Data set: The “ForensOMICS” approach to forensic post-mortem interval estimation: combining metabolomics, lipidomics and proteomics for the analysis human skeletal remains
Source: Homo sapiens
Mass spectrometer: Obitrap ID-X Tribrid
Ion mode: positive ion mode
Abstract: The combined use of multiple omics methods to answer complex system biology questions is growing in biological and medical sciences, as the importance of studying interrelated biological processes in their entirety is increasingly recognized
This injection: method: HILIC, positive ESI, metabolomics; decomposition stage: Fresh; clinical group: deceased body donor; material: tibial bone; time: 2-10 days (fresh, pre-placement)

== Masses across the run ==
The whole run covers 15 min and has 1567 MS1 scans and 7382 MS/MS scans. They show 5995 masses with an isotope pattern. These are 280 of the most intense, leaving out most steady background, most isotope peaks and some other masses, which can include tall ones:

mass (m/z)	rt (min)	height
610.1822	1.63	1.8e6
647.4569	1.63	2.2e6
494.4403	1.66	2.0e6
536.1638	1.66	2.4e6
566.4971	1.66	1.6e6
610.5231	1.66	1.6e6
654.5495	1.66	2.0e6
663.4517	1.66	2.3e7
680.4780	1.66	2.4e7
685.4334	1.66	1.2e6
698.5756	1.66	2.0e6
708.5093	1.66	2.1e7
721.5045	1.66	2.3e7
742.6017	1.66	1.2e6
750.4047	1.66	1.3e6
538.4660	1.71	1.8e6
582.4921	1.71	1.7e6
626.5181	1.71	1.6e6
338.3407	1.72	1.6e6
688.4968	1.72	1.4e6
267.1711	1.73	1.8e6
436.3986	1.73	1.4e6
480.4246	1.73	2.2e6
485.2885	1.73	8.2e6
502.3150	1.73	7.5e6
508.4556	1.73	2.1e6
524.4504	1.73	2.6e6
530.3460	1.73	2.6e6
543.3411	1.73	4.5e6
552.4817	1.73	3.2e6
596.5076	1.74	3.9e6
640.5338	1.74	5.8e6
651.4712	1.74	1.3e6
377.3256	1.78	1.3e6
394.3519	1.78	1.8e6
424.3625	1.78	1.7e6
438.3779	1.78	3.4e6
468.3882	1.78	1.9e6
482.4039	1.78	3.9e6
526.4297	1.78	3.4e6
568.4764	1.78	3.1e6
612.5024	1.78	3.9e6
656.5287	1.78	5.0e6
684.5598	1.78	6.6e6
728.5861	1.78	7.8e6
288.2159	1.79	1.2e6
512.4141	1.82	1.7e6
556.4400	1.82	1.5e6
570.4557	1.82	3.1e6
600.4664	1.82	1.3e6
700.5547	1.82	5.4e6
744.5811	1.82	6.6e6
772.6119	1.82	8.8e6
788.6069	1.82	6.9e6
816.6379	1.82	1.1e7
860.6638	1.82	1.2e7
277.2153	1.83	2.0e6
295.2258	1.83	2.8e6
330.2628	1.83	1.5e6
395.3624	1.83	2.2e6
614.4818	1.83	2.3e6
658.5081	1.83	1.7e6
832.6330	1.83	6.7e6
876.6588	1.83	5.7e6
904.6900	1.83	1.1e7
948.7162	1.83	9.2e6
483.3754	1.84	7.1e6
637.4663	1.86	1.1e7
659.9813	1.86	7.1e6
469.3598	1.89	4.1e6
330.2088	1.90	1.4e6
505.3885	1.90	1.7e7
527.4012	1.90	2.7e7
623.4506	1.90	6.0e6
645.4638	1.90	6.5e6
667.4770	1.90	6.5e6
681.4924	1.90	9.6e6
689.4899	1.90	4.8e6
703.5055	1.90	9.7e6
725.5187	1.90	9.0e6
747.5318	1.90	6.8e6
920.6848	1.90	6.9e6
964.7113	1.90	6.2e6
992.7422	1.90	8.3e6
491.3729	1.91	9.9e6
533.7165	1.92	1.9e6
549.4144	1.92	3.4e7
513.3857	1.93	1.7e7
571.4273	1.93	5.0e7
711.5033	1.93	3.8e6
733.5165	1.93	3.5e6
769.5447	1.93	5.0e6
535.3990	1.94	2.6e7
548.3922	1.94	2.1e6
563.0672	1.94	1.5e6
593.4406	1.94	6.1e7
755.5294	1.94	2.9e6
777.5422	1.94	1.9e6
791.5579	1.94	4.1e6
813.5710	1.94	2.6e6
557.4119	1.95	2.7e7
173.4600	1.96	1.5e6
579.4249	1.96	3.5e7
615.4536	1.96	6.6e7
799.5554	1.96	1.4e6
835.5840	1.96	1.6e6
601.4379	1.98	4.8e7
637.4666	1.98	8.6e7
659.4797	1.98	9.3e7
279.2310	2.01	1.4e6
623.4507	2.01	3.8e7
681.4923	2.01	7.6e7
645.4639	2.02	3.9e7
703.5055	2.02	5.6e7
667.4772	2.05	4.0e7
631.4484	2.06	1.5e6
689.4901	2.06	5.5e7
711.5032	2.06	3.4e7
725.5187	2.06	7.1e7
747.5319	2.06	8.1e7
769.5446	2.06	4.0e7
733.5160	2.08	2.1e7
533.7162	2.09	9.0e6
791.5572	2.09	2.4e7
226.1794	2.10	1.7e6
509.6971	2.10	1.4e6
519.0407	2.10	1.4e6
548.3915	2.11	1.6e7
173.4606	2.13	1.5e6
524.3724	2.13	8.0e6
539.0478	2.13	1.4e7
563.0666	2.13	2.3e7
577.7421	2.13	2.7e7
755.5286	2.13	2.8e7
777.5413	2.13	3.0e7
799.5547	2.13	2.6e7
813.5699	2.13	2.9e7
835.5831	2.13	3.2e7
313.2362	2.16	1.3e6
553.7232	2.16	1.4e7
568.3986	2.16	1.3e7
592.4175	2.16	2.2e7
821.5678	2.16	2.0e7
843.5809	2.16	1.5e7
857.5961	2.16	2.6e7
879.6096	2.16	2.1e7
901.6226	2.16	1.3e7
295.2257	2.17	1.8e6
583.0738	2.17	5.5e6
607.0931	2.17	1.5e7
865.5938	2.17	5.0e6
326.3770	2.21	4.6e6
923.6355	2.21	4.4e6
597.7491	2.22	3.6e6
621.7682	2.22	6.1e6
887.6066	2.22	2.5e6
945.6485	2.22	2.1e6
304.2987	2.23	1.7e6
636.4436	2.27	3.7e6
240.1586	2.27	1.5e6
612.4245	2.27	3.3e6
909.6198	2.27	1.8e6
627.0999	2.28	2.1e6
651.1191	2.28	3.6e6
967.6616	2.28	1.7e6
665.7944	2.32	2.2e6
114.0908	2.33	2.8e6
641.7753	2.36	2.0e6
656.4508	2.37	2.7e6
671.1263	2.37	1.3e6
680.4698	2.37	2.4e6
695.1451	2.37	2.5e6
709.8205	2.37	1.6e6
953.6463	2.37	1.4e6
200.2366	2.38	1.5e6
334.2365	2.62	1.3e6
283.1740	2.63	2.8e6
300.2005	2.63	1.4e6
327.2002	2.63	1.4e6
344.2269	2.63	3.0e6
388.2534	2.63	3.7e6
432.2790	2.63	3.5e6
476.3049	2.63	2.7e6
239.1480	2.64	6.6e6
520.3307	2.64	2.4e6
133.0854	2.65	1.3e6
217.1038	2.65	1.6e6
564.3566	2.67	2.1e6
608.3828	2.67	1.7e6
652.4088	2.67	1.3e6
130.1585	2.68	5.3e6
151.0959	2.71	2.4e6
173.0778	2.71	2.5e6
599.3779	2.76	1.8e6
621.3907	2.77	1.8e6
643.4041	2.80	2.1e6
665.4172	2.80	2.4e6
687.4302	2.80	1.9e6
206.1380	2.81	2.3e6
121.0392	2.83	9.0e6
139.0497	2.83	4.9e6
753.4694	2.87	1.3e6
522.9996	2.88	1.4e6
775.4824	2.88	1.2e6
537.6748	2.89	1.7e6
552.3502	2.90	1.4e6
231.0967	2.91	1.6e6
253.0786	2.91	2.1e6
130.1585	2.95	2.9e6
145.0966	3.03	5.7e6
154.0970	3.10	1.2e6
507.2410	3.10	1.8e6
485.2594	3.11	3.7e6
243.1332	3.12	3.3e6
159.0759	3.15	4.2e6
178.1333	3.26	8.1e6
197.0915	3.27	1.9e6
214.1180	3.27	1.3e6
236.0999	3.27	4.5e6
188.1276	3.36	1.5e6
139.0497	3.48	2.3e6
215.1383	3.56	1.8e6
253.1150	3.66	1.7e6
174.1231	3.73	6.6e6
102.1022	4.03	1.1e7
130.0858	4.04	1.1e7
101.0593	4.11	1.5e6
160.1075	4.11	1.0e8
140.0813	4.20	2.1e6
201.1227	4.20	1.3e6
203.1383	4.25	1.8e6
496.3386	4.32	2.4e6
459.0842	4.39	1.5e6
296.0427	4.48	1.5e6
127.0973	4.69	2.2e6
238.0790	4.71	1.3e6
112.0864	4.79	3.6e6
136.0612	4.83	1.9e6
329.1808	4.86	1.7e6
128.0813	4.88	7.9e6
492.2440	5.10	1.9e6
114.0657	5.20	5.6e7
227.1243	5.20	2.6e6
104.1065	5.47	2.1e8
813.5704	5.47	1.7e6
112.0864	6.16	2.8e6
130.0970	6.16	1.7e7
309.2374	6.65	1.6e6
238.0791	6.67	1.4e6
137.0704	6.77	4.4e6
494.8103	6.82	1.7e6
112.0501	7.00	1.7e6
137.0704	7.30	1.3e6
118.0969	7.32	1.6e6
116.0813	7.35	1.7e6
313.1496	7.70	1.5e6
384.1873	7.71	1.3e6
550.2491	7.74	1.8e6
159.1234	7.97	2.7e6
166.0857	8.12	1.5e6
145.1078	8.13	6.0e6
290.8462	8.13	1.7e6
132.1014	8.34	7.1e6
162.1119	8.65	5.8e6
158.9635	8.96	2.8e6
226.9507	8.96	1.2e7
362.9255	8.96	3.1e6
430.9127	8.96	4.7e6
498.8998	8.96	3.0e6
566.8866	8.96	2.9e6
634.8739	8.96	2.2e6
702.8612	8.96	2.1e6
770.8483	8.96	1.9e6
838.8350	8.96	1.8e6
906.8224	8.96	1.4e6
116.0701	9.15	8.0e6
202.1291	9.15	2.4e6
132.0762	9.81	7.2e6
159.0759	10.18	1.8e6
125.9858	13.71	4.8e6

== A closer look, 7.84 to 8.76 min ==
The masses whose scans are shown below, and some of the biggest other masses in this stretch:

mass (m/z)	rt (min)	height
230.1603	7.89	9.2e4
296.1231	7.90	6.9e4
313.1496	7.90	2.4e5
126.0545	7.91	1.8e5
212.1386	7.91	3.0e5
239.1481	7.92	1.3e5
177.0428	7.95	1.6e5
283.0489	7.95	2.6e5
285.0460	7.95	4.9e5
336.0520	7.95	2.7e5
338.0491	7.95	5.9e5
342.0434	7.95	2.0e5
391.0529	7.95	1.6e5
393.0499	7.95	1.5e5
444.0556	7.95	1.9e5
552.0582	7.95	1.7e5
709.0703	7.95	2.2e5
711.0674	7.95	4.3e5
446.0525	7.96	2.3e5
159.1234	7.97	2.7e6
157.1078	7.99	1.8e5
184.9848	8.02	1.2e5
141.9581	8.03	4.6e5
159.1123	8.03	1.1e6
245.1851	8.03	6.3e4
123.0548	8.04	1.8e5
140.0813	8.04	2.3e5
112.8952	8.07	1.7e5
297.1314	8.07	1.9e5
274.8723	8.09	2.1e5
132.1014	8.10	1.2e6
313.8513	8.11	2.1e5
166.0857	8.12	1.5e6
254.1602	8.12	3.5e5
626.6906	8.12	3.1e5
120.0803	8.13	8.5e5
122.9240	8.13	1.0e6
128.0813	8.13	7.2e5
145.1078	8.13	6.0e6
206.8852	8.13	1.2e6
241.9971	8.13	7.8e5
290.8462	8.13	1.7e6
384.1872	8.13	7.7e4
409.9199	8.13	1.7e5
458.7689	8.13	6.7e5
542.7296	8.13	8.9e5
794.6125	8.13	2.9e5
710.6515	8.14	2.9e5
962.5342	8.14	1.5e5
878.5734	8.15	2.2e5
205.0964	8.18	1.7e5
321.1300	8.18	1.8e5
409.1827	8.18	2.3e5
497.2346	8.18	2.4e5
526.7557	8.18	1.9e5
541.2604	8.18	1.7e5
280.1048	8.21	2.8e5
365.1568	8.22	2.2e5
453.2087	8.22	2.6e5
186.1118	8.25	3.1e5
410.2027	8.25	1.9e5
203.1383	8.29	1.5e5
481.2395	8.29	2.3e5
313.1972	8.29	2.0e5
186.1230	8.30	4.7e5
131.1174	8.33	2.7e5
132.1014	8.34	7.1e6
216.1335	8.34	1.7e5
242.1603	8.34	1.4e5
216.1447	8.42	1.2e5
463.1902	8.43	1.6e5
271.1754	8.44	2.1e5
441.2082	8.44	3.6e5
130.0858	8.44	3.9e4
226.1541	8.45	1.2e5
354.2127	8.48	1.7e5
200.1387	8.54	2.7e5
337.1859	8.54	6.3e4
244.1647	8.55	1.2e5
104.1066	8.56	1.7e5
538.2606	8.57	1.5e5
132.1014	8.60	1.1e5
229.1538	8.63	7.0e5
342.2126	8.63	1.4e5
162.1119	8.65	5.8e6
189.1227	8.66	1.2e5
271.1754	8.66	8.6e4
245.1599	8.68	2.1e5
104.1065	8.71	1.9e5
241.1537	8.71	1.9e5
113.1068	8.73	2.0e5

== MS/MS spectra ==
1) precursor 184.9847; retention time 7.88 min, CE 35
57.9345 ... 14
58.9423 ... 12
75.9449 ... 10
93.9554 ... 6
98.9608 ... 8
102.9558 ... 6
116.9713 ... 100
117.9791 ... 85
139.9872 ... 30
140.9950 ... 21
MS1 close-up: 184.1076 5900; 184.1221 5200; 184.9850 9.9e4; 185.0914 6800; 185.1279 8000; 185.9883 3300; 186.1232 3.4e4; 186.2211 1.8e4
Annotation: Reads as inorganic or metal-containing ion. Estimated probability 0.80.

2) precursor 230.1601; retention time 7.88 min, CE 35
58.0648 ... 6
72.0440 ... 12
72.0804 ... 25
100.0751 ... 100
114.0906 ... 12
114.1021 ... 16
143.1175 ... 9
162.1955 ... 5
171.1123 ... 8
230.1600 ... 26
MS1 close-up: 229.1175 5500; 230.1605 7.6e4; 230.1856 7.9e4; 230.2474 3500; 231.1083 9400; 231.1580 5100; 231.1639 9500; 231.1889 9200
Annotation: Ion C9H20N5O2+, likely [M+H]+ of C9H19N5O2; structure open. Estimated probability 0.75. The spectrum may be mixed.
Annotated peaks: 58.0648 C3H8N+; 72.0440 C3H6NO+; 72.0804 C4H10N+; 100.0751 C5H10NO+; 114.0906 C6H12NO+; 114.1021 C5H12N3+; 143.1175 C7H15N2O+ loss of C2H5N3O; 171.1123 C8H15N2O2+ loss of CH5N3; 230.1600 C9H20N5O2+ (precursor)
Possible structures for C9H19N5O2 [M+H]+ (probability): CC(=O)NCC(=O)NCCCCNC(=N)N (in silico), p=0.09; CC(NC=O)C(=O)NCCCCNC(=N)N (in silico), p=0.04; CCNC(=O)C(=O)NCCCCNC(=N)N (in silico), p=0.03; other, p=0.84

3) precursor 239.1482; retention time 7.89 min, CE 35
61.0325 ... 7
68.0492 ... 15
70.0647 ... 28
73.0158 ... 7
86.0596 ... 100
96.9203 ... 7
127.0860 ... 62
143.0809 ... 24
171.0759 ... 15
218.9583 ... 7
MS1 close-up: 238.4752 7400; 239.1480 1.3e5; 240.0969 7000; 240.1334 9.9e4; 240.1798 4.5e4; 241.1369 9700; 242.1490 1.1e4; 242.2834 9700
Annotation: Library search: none. No confident formula.

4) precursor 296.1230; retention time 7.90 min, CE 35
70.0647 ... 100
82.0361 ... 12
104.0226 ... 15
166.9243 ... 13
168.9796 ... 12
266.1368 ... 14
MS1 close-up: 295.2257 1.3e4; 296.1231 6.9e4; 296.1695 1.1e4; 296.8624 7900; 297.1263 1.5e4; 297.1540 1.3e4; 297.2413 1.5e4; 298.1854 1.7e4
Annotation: Tentative composition C13H18N3O5+. Estimated probability 0.72.
Annotated peaks: 70.0647 C4H8N+

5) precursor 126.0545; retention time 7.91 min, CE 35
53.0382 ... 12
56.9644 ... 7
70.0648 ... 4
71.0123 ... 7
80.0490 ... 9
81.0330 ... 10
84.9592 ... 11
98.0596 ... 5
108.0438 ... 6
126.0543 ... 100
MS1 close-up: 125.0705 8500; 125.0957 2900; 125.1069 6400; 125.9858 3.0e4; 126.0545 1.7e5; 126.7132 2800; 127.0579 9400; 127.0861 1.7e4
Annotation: Ion C6H8NO2+, likely [M+H]+ of C6H7NO2; structure open. Estimated probability 0.79.
Annotated peaks: 53.0382 C4H5+ loss of C2H3NO2; 70.0648 C4H8N+ loss of C2O2; 71.0123 C3H3O2+ loss of C3H5N; 80.0490 C5H6N+ loss of CH2O2; 81.0330 C5H5O+ loss of CH3NO; 98.0596 C5H8NO+ loss of CO; 108.0438 C6H6NO+ loss of H2O; 126.0543 C6H8NO2+ (precursor)
Possible structures for C6H7NO2 [M+H]+ (probability): 7-methyl-4H-1,4-oxazepin-5-one, CC1=CC(=O)NC=CO1, p=0.09; 2-methyl-4H-1,4-oxazepin-5-one, CC1=CNC(=O)C=CO1, p=0.06; Cc1occc(=O)c1N (in silico), p=0.04; 2-methyl-1,4-oxazepin-6-ol, CC1=CN=CC(O)=CO1, p=0.03; Cc1c(N)occc1=O (in silico), p=0.03; other, p=0.75

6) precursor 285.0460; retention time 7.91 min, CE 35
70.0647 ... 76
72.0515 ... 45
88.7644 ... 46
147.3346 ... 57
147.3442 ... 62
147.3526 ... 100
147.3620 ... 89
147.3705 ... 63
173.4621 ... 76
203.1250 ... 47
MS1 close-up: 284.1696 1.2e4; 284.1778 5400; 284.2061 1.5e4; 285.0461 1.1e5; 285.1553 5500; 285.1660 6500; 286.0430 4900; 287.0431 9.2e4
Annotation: Tentative composition C10H13N4O2S2+. A better scan would help confirm this. Some main peaks are unassigned, so the spectrum may be mixed.

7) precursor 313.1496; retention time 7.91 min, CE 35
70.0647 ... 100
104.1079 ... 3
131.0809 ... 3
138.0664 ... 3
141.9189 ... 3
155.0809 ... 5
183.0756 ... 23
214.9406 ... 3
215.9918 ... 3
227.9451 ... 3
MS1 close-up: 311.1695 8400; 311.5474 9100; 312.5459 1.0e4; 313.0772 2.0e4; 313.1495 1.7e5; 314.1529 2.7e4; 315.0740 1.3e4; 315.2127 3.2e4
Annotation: Ion C13H21N4O5+, likely [M+H]+ of C13H20N4O5; structure open. Estimated probability 0.86.
Annotated peaks: 70.0647 C4H8N+; 155.0809 C7H11N2O2+; 183.0756 C8H11N2O3+

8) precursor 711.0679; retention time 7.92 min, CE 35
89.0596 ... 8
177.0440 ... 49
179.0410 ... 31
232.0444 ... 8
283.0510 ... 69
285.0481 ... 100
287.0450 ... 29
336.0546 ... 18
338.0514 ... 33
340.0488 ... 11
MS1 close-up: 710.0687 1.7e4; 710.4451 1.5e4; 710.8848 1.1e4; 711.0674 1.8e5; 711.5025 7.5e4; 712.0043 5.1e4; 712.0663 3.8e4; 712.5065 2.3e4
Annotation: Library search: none. No confident formula.

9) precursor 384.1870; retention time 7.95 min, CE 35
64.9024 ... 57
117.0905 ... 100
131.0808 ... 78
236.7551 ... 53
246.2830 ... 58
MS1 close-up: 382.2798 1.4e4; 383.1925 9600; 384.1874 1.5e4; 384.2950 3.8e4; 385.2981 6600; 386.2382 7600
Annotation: Ion C16H26N5O6+, likely [M+H]+ of C16H25N5O6; structure open. A better scan would help confirm this. Estimated probability 0.76. The spectrum may be mixed.
Annotated peaks: 117.0905 C6H13O2+; 131.0808 C5H11N2O2+
Possible structures for C16H25N5O6 [M+H]+ (probability): CC(NC(=O)C1CCCN1C(=O)CNC(=O)C1CC(O)CN1C=O)C(N)=O (in silico), p=0.14; other, p=0.86

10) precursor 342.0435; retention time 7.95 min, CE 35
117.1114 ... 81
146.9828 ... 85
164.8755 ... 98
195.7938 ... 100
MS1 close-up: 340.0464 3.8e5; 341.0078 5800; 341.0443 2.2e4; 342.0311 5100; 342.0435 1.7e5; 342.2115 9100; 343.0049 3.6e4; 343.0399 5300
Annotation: Reads as inorganic or metal-containing ion. Estimated probability 0.65.

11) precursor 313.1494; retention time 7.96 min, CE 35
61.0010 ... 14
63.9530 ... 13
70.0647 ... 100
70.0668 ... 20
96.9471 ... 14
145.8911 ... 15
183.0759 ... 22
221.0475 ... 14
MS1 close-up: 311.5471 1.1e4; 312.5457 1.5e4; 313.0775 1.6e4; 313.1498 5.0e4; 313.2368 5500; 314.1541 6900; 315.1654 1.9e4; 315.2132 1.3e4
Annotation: Ion C13H21N4O5+, likely [M+H]+ of C13H20N4O5; structure open. A better scan would help confirm this. Estimated probability 0.80.
Annotated peaks: 70.0647 C4H8N+; 183.0759 C8H11N2O3+

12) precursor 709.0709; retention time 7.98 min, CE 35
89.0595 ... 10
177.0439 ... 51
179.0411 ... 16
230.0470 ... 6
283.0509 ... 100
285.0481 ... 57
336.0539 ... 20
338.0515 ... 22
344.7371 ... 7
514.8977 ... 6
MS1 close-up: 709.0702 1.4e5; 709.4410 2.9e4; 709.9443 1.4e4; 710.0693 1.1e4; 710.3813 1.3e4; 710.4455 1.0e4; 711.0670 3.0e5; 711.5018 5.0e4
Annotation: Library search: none. No confident formula.

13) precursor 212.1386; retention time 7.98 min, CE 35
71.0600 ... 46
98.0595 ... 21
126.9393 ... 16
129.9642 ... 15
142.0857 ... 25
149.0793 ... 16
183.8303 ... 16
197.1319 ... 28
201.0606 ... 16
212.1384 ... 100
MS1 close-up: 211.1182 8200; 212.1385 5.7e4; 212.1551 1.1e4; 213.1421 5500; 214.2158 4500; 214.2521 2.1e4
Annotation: The ion is C10H18N3O2+. A better scan would help confirm this.

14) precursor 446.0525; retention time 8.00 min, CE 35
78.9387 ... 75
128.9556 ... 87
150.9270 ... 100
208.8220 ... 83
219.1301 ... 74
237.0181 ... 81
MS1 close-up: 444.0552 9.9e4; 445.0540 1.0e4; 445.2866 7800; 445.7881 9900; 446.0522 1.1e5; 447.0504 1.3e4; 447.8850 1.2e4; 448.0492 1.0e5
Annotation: Reads as inorganic or metal-containing ion. Estimated probability 0.65.

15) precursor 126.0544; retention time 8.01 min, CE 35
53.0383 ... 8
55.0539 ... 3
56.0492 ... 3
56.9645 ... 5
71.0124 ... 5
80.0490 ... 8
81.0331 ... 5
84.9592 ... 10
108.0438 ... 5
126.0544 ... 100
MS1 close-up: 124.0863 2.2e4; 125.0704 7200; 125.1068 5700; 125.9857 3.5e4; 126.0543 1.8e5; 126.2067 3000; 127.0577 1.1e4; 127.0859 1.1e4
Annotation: Ion C6H8NO2+, likely [M+H]+ of C6H7NO2; structure open. Estimated probability 0.76.
Annotated peaks: 53.0383 C4H5+ loss of C2H3NO2; 55.0539 C4H7+ loss of C2HNO2; 56.0492 C3H6N+ loss of C3H2O2; 71.0124 C3H3O2+ loss of C3H5N; 80.0490 C5H6N+ loss of CH2O2; 81.0331 C5H5O+ loss of CH3NO; 108.0438 C6H6NO+ loss of H2O; 126.0544 C6H8NO2+ (precursor)
Possible structures for C6H7NO2 [M+H]+ (probability): 2-methyl-4H-1,4-oxazepin-5-one, CC1=CNC(=O)C=CO1, p=0.05; 5-hydroxy-2-methyl-3H-pyridin-4-one, CC1=NC=C(O)C(=O)C1, p=0.04; 5-hydroxy-6-methyl-3H-pyridin-4-one, CC1=C(O)C(=O)CC=N1, p=0.03; other, p=0.88

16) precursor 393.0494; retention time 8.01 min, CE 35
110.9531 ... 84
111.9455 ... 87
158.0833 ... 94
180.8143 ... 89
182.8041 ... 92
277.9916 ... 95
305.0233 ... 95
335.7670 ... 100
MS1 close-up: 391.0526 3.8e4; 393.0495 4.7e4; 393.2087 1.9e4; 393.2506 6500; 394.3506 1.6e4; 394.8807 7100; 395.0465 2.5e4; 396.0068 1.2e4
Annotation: Reads as inorganic or metal-containing ion. Estimated probability 0.65.

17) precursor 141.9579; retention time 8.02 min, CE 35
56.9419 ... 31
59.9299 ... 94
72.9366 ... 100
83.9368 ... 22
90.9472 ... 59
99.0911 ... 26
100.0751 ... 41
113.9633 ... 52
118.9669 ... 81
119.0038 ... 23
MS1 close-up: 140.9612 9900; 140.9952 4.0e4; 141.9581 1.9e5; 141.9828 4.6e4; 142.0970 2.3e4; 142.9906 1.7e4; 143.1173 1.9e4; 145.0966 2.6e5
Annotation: Reads as inorganic or metal-containing ion. Estimated probability 0.80.

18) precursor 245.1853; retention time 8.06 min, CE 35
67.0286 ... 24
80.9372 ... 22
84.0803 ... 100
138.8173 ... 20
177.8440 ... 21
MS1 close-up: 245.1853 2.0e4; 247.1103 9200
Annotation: Tentative composition C12H25N2O3+. Estimated probability 0.83. Class: Carboxylic acids and derivatives.
Annotated peaks: 67.0286 C3H3N2+; 84.0803 C5H10N+
Possible structures for C12H24N2O3 [M+H]+ (probability): 2-amino-6-(hexanoylamino)hexanoic acid, CCCCCC(=O)NCCCCC(N)C(=O)O, p=0.37; 6-amino-2-(hexanoylamino)hexanoic acid, CCCCCC(=O)NC(CCCCN)C(=O)O, p=0.10; other, p=0.53

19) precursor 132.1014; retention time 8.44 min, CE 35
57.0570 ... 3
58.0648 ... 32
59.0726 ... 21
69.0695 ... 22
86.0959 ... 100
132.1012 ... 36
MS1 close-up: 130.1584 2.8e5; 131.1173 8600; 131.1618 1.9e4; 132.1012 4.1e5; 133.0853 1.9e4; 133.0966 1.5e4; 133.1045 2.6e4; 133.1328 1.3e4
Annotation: Ion C6H14NO2+, likely [M+H]+ of C6H13NO2; structure open. Estimated probability 0.90.
Annotated peaks: 58.0648 C3H8N+ loss of C3H6O2; 69.0695 C5H9+ loss of CH5NO2; 86.0959 C5H12N+ loss of CH2O2; 132.1012 C6H14NO2+ (precursor)
Possible structures for C6H13NO2 [M+H]+ (probability): Alanine betaine, CC(C(=O)[O-])[N+](C)(C)C, p=0.25; Leucine, CC(C)CC(N)C(=O)O, p=0.06; Isoleucine, CCC(C)C(N)C(=O)O, p=0.06; other, p=0.63

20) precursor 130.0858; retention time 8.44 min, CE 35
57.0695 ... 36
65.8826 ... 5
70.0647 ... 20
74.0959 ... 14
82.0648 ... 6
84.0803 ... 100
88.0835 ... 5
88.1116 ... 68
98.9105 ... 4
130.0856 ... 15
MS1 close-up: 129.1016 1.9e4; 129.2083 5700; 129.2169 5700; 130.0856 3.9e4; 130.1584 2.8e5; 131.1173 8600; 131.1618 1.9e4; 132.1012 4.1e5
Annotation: Ion C6H12NO2+, likely [M+H]+ of C6H11NO2; structure open. Estimated probability 0.94.
Annotated peaks: 57.0695 C4H9+ loss of C2H3NO2; 70.0647 C4H8N+ loss of C2H4O2; 74.0959 C4H12N+ loss of C2O2; 82.0648 C5H8N+ loss of CH4O2; 84.0803 C5H10N+ loss of CH2O2; 130.0856 C6H12NO2+ (precursor)
Possible structures for C6H11NO2 [M+H]+ (probability): 2-iminohexanoic acid, CCCCC(=N)C(=O)O, p=0.04; 2-imino-3-methylpentanoic acid, CCC(C)C(=N)C(=O)O, p=0.04; Pipecolic acid, O=C(O)C1CCCCN1, p=0.03; other, p=0.89

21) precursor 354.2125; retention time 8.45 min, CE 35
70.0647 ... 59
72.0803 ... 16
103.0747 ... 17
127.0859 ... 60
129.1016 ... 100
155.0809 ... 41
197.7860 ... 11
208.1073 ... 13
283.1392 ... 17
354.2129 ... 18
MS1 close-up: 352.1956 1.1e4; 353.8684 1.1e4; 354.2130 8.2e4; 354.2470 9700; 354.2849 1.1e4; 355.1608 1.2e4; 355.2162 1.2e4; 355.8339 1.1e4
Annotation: Ion C16H28N5O4+, likely [M+H]+ of C16H27N5O4; structure open. Estimated probability 0.92.
Annotated peaks: 70.0647 C4H8N+; 72.0803 C4H10N+; 103.0747 C5H11O2+; 127.0859 C6H11N2O+; 129.1016 C6H13N2O+; 155.0809 C7H11N2O2+; 208.1073 C10H14N3O2+; 283.1392 C12H19N4O4+ loss of C4H9N; 354.2129 C16H28N5O4+ (precursor)
Possible structures for C16H27N5O4 [M+H]+ (probability): CC(NC(=O)C1CCCN1C(=O)CN)C(=O)NCC(=O)N1CCCC1 (in silico), p=0.09; CNC(=O)C1CCCN1C(=O)C(C)NC(=O)C1CCCN1C(=O)CN (in silico), p=0.03; other, p=0.88

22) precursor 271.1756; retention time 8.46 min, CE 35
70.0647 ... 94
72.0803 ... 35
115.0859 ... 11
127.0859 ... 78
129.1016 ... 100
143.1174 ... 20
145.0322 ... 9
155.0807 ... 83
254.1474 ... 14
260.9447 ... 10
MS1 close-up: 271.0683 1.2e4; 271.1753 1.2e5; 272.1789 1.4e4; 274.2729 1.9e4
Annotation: Ion C12H23N4O3+, likely [M+H]+ of C12H22N4O3; structure open. Estimated probability 0.88.
Annotated peaks: 70.0647 C4H8N+; 72.0803 C4H10N+; 115.0859 C5H11N2O+; 127.0859 C6H11N2O+; 129.1016 C6H13N2O+; 143.1174 C7H15N2O+; 155.0807 C7H11N2O2+
Possible structures for C12H22N4O3 [M+H]+ (probability): CC(C)C(NC(=O)CNC(=O)C1CCCN1)C(N)=O (in silico), p=0.09; CC(C)C(NC(=O)C1CCCN1C(=O)CN)C(N)=O (in silico), p=0.06; other, p=0.85

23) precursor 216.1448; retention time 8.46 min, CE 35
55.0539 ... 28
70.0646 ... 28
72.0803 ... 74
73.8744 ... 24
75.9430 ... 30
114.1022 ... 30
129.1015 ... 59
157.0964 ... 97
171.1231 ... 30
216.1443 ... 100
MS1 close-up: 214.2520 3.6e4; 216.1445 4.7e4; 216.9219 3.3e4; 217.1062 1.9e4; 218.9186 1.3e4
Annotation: Ion C8H18N5O2+, likely [M+H]+ of C8H17N5O2; structure open. Estimated probability 0.94. Class: Carboxylic acids and derivatives.
Annotated peaks: 55.0539 C4H7+; 70.0646 C4H8N+; 72.0803 C4H10N+; 114.1022 C5H12N3+; 129.1015 C6H13N2O+ loss of C2H5N3O; 157.0964 C7H13N2O2+ loss of CH5N3; 171.1231 C7H15N4O+ loss of CH3NO; 216.1443 C8H18N5O2+ (precursor)
Possible structures for C8H17N5O2 [M+H]+ (probability): N-[4-(diaminomethylideneamino)butyl]-2-formamidoacetamide, NC(N)=NCCCCNC(=O)CNC=O, p=0.12; NCC(=O)NC(C=O)CCCN=C(N)N, p=0.03; other, p=0.85

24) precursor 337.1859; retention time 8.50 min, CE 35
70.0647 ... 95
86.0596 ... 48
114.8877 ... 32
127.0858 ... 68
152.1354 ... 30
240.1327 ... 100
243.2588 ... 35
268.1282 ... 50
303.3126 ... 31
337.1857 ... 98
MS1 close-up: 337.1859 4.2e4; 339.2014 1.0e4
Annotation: Ion C16H25N4O4+, likely [M+H]+ of C16H24N4O4; structure open. Estimated probability 0.93. Class: Carboxylic acids and derivatives.
Annotated peaks: 70.0647 C4H8N+; 86.0596 C4H8NO+; 127.0858 C6H11N2O+; 240.1327 C11H18N3O3+ loss of C5H7NO; 268.1282 C12H18N3O4+ loss of C4H7N; 337.1857 C16H25N4O4+ (precursor)

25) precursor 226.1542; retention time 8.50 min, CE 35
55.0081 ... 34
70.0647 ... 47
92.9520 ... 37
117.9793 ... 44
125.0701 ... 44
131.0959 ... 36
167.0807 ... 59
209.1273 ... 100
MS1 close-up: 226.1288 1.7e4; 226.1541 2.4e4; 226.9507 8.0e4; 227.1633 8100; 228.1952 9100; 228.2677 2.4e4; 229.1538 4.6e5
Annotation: The ion is C11H20N3O2+. Estimated probability 0.95.
Annotated peaks: 70.0647 C4H8N+; 125.0701 C6H9N2O+; 167.0807 C8H11N2O2+ loss of C3H9N; 209.1273 C11H17N2O2+ loss of NH3

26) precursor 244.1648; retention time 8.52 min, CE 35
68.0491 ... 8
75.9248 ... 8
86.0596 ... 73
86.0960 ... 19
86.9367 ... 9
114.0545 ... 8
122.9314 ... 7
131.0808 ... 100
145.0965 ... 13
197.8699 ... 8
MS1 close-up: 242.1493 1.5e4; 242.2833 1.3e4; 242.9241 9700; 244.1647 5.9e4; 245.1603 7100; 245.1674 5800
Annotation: Ion C11H22N3O3+, likely [M+H]+ of C11H21N3O3; structure open. Estimated probability 0.96. Class: Carboxylic acids and derivatives.
Annotated peaks: 68.0491 C4H6N+; 86.0596 C4H8NO+; 86.0960 C5H12N+; 114.0545 C5H8NO2+; 131.0808 C5H11N2O2+; 145.0965 C6H13N2O2+ loss of C5H9NO
Possible structures for C11H21N3O3 [M+H]+ (probability): CCC(C)C(N)C(=O)N1CC(O)CC1C(N)=O, p=0.07; CC(C)CC(N)C(=O)N1CC(O)CC1C(N)=O (in silico), p=0.03; other, p=0.90

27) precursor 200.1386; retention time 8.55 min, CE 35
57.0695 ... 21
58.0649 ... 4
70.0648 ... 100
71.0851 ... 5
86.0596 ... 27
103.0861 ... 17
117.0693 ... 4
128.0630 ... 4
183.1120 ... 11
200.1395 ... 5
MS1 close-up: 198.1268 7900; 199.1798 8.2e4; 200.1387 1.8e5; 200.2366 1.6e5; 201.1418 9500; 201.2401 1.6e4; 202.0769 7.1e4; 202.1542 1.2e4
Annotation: Ion C9H18N3O2+, likely [M+H]+ of C9H17N3O2; structure open. Estimated probability 0.88. Class: Carboxylic acids and derivatives.
Annotated peaks: 57.0695 C4H9+; 70.0648 C4H8N+; 71.0851 C5H11+; 86.0596 C4H8NO+; 103.0861 C4H11N2O+ loss of C5H7NO; 183.1120 C9H15N2O2+ loss of NH3; 200.1395 C9H18N3O2+ (precursor)
Possible structures for C9H17N3O2 [M+H]+ (probability): N-(4-amino-4-oxobutyl)pyrrolidine-2-carboxamide, NC(=O)CCCNC(=O)C1CCCN1, p=0.19; 2-amino-N-(4-amino-4-oxobutyl)pent-4-enamide, C=CCC(N)C(=O)NCCCC(N)=O, p=0.04; other, p=0.77

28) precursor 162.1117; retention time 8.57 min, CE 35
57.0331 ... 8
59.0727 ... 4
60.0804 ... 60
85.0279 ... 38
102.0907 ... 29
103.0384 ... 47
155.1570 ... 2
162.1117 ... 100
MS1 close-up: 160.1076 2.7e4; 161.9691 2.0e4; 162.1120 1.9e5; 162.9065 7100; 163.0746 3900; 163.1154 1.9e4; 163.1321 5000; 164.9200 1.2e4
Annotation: The ion is C7H16NO3+. Estimated probability 1.00. Class: Organonitrogen compounds.
Annotated peaks: 57.0331 C3H5O+; 60.0804 C3H10N+; 85.0279 C4H5O2+; 102.0907 C5H12NO+ loss of C2H4O2; 103.0384 C4H7O3+ loss of C3H9N; 162.1117 C7H16NO3+ (precursor)

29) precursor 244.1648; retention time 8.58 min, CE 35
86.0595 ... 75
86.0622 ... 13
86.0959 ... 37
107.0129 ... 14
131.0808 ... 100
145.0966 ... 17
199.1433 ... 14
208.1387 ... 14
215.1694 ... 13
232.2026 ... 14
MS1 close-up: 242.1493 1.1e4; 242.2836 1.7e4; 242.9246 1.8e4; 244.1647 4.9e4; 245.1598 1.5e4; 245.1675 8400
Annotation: Ion C11H22N3O3+, likely [M+H]+ of C11H21N3O3; structure open. Estimated probability 0.95. Class: Carboxylic acids and derivatives.
Annotated peaks: 86.0595 C4H8NO+; 86.0959 C5H12N+; 131.0808 C5H11N2O2+; 145.0966 C6H13N2O2+ loss of C5H9NO; 199.1433 C10H19N2O2+ loss of CH3NO
Possible structures for C11H21N3O3 [M+H]+ (probability): CCC(C)C(N)C(=O)N1CC(O)CC1C(N)=O, p=0.07; CC(C)CC(N)C(=O)N1CC(O)CC1C(N)=O (in silico), p=0.03; other, p=0.90

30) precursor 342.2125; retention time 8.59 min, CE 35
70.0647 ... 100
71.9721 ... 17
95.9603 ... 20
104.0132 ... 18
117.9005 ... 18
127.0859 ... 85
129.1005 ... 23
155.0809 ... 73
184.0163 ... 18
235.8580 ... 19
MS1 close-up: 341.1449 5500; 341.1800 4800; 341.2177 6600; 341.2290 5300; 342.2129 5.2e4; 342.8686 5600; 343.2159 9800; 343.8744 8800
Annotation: Ion C15H28N5O4+, likely [M+H]+ of C15H27N5O4; structure open. Estimated probability 0.93. Class: Polypeptides.
Annotated peaks: 70.0647 C4H8N+; 127.0859 C6H11N2O+; 155.0809 C7H11N2O2+

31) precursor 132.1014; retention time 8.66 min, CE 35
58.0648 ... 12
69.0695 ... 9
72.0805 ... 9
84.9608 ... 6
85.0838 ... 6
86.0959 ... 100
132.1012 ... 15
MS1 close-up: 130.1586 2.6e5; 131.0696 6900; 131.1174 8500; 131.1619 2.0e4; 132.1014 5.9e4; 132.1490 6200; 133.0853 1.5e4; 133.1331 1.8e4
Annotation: The ion is C6H14NO2+. Estimated probability 1.00. Class: Carboxylic acids and derivatives.
Annotated peaks: 58.0648 C3H8N+ loss of C3H6O2; 69.0695 C5H9+ loss of CH5NO2; 72.0805 C4H10N+ loss of C2H4O2; 86.0959 C5H12N+ loss of CH2O2; 132.1012 C6H14NO2+ (precursor)

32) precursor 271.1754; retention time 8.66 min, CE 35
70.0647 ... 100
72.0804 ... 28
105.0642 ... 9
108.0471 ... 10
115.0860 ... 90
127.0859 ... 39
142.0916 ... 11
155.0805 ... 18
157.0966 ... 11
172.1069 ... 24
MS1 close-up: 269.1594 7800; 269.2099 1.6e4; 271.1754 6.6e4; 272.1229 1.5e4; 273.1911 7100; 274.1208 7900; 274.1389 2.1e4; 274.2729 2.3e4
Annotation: Ion C12H23N4O3+, likely [M+H]+ of C12H22N4O3; structure open. Estimated probability 0.99. Class: Polypeptides.
Annotated peaks: 70.0647 C4H8N+; 72.0804 C4H10N+; 115.0860 C5H11N2O+; 127.0859 C6H11N2O+; 155.0805 C7H11N2O2+; 157.0966 C7H13N2O2+; 172.1069 C7H14N3O2+ loss of C5H9NO
Possible structures for C12H22N4O3 [M+H]+ (probability): CC(C)C(N)C(=O)NCC(=O)N1CCCC1C(N)=O (in silico), p=0.21; other, p=0.79

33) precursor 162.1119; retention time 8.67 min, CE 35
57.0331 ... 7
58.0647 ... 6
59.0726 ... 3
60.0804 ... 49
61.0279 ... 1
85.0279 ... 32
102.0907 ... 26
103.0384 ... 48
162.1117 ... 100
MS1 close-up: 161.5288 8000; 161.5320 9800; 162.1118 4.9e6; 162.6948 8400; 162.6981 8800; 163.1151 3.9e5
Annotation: The ion is C7H16NO3+. Estimated probability 1.00.
Annotated peaks: 57.0331 C3H5O+; 58.0647 C3H8N+; 60.0804 C3H10N+; 85.0279 C4H5O2+; 102.0907 C5H12NO+ loss of C2H4O2; 103.0384 C4H7O3+ loss of C3H9N; 162.1117 C7H16NO3+ (precursor)

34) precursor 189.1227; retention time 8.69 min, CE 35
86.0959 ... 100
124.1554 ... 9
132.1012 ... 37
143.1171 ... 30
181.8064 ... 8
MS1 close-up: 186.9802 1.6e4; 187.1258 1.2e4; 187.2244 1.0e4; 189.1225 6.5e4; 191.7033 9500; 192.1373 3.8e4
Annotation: Ion C8H17N2O3+, likely [M+H]+ of C8H16N2O3; structure open. Estimated probability 0.97. Class: Carboxylic acids and derivatives.
Annotated peaks: 86.0959 C5H12N+; 132.1012 C6H14NO2+ loss of C2H3NO; 143.1171 C7H15N2O+ loss of CH2O2
Possible structures for C8H16N2O3 [M+H]+ (probability): Gly-Ile, CCC(C)C(NC(=O)CN)C(=O)O, p=0.15; Gly-Leu, CC(C)CC(NC(=O)CN)C(=O)O, p=0.12; other, p=0.73

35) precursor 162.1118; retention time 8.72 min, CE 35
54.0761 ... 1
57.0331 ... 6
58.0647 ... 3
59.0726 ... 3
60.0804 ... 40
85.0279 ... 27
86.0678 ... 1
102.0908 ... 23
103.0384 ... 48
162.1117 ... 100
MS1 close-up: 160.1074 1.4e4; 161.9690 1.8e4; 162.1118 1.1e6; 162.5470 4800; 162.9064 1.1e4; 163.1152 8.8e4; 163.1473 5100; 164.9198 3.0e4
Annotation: The ion is C7H16NO3+. Estimated probability 1.00. Class: Organonitrogen compounds.
Annotated peaks: 57.0331 C3H5O+; 58.0647 C3H8N+; 60.0804 C3H10N+; 85.0279 C4H5O2+; 102.0908 C5H12NO+ loss of C2H4O2; 103.0384 C4H7O3+ loss of C3H9N; 162.1117 C7H16NO3+ (precursor)

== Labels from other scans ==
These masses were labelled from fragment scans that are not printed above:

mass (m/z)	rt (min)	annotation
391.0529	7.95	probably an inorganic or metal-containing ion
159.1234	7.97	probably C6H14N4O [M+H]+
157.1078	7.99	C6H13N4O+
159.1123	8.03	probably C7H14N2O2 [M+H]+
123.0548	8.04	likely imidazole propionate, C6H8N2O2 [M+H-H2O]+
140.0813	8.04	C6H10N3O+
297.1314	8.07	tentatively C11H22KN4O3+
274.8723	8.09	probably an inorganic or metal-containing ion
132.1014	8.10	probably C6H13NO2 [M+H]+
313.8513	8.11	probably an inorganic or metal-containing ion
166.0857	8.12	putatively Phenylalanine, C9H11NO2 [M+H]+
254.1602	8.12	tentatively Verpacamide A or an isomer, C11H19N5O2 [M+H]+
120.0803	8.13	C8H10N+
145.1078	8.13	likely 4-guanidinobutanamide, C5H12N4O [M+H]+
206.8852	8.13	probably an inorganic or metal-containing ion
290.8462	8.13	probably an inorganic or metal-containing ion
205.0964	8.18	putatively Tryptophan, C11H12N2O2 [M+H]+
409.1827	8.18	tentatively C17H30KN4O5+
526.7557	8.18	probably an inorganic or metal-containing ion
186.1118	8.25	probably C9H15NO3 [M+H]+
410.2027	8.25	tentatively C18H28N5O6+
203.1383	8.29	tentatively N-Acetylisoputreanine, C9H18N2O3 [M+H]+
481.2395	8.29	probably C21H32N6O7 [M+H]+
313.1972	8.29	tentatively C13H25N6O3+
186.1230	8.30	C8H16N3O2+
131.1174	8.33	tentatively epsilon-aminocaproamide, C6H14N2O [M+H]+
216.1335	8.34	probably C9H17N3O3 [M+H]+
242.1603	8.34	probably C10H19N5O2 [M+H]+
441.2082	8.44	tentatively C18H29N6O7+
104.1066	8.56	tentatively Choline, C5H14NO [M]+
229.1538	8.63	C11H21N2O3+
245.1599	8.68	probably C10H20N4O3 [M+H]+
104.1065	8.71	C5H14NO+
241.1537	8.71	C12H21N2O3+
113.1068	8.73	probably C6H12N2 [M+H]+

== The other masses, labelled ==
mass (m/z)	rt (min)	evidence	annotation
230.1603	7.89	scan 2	probably C9H19N5O2 [M+H]+ (the spectrum may be mixed)
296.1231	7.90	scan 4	tentatively C13H18N3O5+
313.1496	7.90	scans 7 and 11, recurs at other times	probably C13H20N4O5 [M+H]+ (perhaps background, or a peak's tail)
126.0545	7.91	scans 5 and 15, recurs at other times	probably C6H7NO2 [M+H]+ (perhaps background, or a peak's tail)
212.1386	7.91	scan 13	probably C10H18N3O2+
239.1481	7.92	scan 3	unlabelled
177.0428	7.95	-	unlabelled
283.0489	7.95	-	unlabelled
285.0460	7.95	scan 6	tentatively C10H13N4O2S2+ (the spectrum may be mixed)
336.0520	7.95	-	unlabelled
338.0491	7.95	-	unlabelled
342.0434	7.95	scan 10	probably an inorganic or metal-containing ion
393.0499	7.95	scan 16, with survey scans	probably an isotope peak of 391.0529
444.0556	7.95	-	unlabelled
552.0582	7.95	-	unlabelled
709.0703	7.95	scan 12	unlabelled
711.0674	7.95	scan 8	unlabelled
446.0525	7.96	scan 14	probably an inorganic or metal-containing ion
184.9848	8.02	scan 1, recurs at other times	probably an inorganic or metal-containing ion (perhaps background, or a peak's tail)
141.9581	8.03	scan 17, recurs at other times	probably an inorganic or metal-containing ion (perhaps background, or a peak's tail)
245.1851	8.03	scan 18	tentatively C12H25N2O3+
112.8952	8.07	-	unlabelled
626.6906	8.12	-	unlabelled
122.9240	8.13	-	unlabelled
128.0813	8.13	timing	probably [M+H-NH3]+ of the molecule that gives 145.1078 (likely 4-guanidinobutanamide)
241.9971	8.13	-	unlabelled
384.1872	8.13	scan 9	probably C16H25N5O6 [M+H]+ (the spectrum may be mixed)
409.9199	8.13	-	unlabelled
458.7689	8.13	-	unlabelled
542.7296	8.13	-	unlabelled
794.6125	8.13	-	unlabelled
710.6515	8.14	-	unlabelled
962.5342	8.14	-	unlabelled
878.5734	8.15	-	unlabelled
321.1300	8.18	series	likely a PEG-type polymer or detergent, in a series with steps of C2H4O
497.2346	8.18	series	likely a PEG-type polymer or detergent, in a series with steps of C2H4O
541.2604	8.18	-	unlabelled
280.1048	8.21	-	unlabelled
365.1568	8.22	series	likely a PEG-type polymer or detergent, in a series with steps of C2H4O
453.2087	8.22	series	likely a PEG-type polymer or detergent, in a series with steps of C2H4O
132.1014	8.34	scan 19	probably C6H13NO2 [M+H]+
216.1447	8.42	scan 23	probably C8H17N5O2 [M+H]+
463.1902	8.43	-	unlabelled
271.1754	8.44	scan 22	probably C12H22N4O3 [M+H]+
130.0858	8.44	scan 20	probably C6H11NO2 [M+H]+
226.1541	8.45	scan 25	C11H20N3O2+
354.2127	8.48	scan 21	probably C16H27N5O4 [M+H]+
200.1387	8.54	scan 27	probably C9H17N3O2 [M+H]+
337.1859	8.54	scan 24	probably C16H24N4O4 [M+H]+
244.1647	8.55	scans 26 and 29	probably C11H21N3O3 [M+H]+
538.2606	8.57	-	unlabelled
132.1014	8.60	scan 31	C6H14NO2+
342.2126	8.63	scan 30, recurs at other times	probably C15H27N5O4 [M+H]+ (perhaps background, or a peak's tail)
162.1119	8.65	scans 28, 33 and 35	C7H16NO3+
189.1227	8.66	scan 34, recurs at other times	probably C8H16N2O3 [M+H]+ (perhaps background, or a peak's tail)
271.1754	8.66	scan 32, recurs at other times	probably C12H22N4O3 [M+H]+ (perhaps background, or a peak's tail)

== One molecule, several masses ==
- At 8.13 min, 2 masses probably come from one molecule, likely 4-guanidinobutanamide (C5H12N4O): 145.1078 [M+H]+ and 128.0813 [M+H-NH3]+.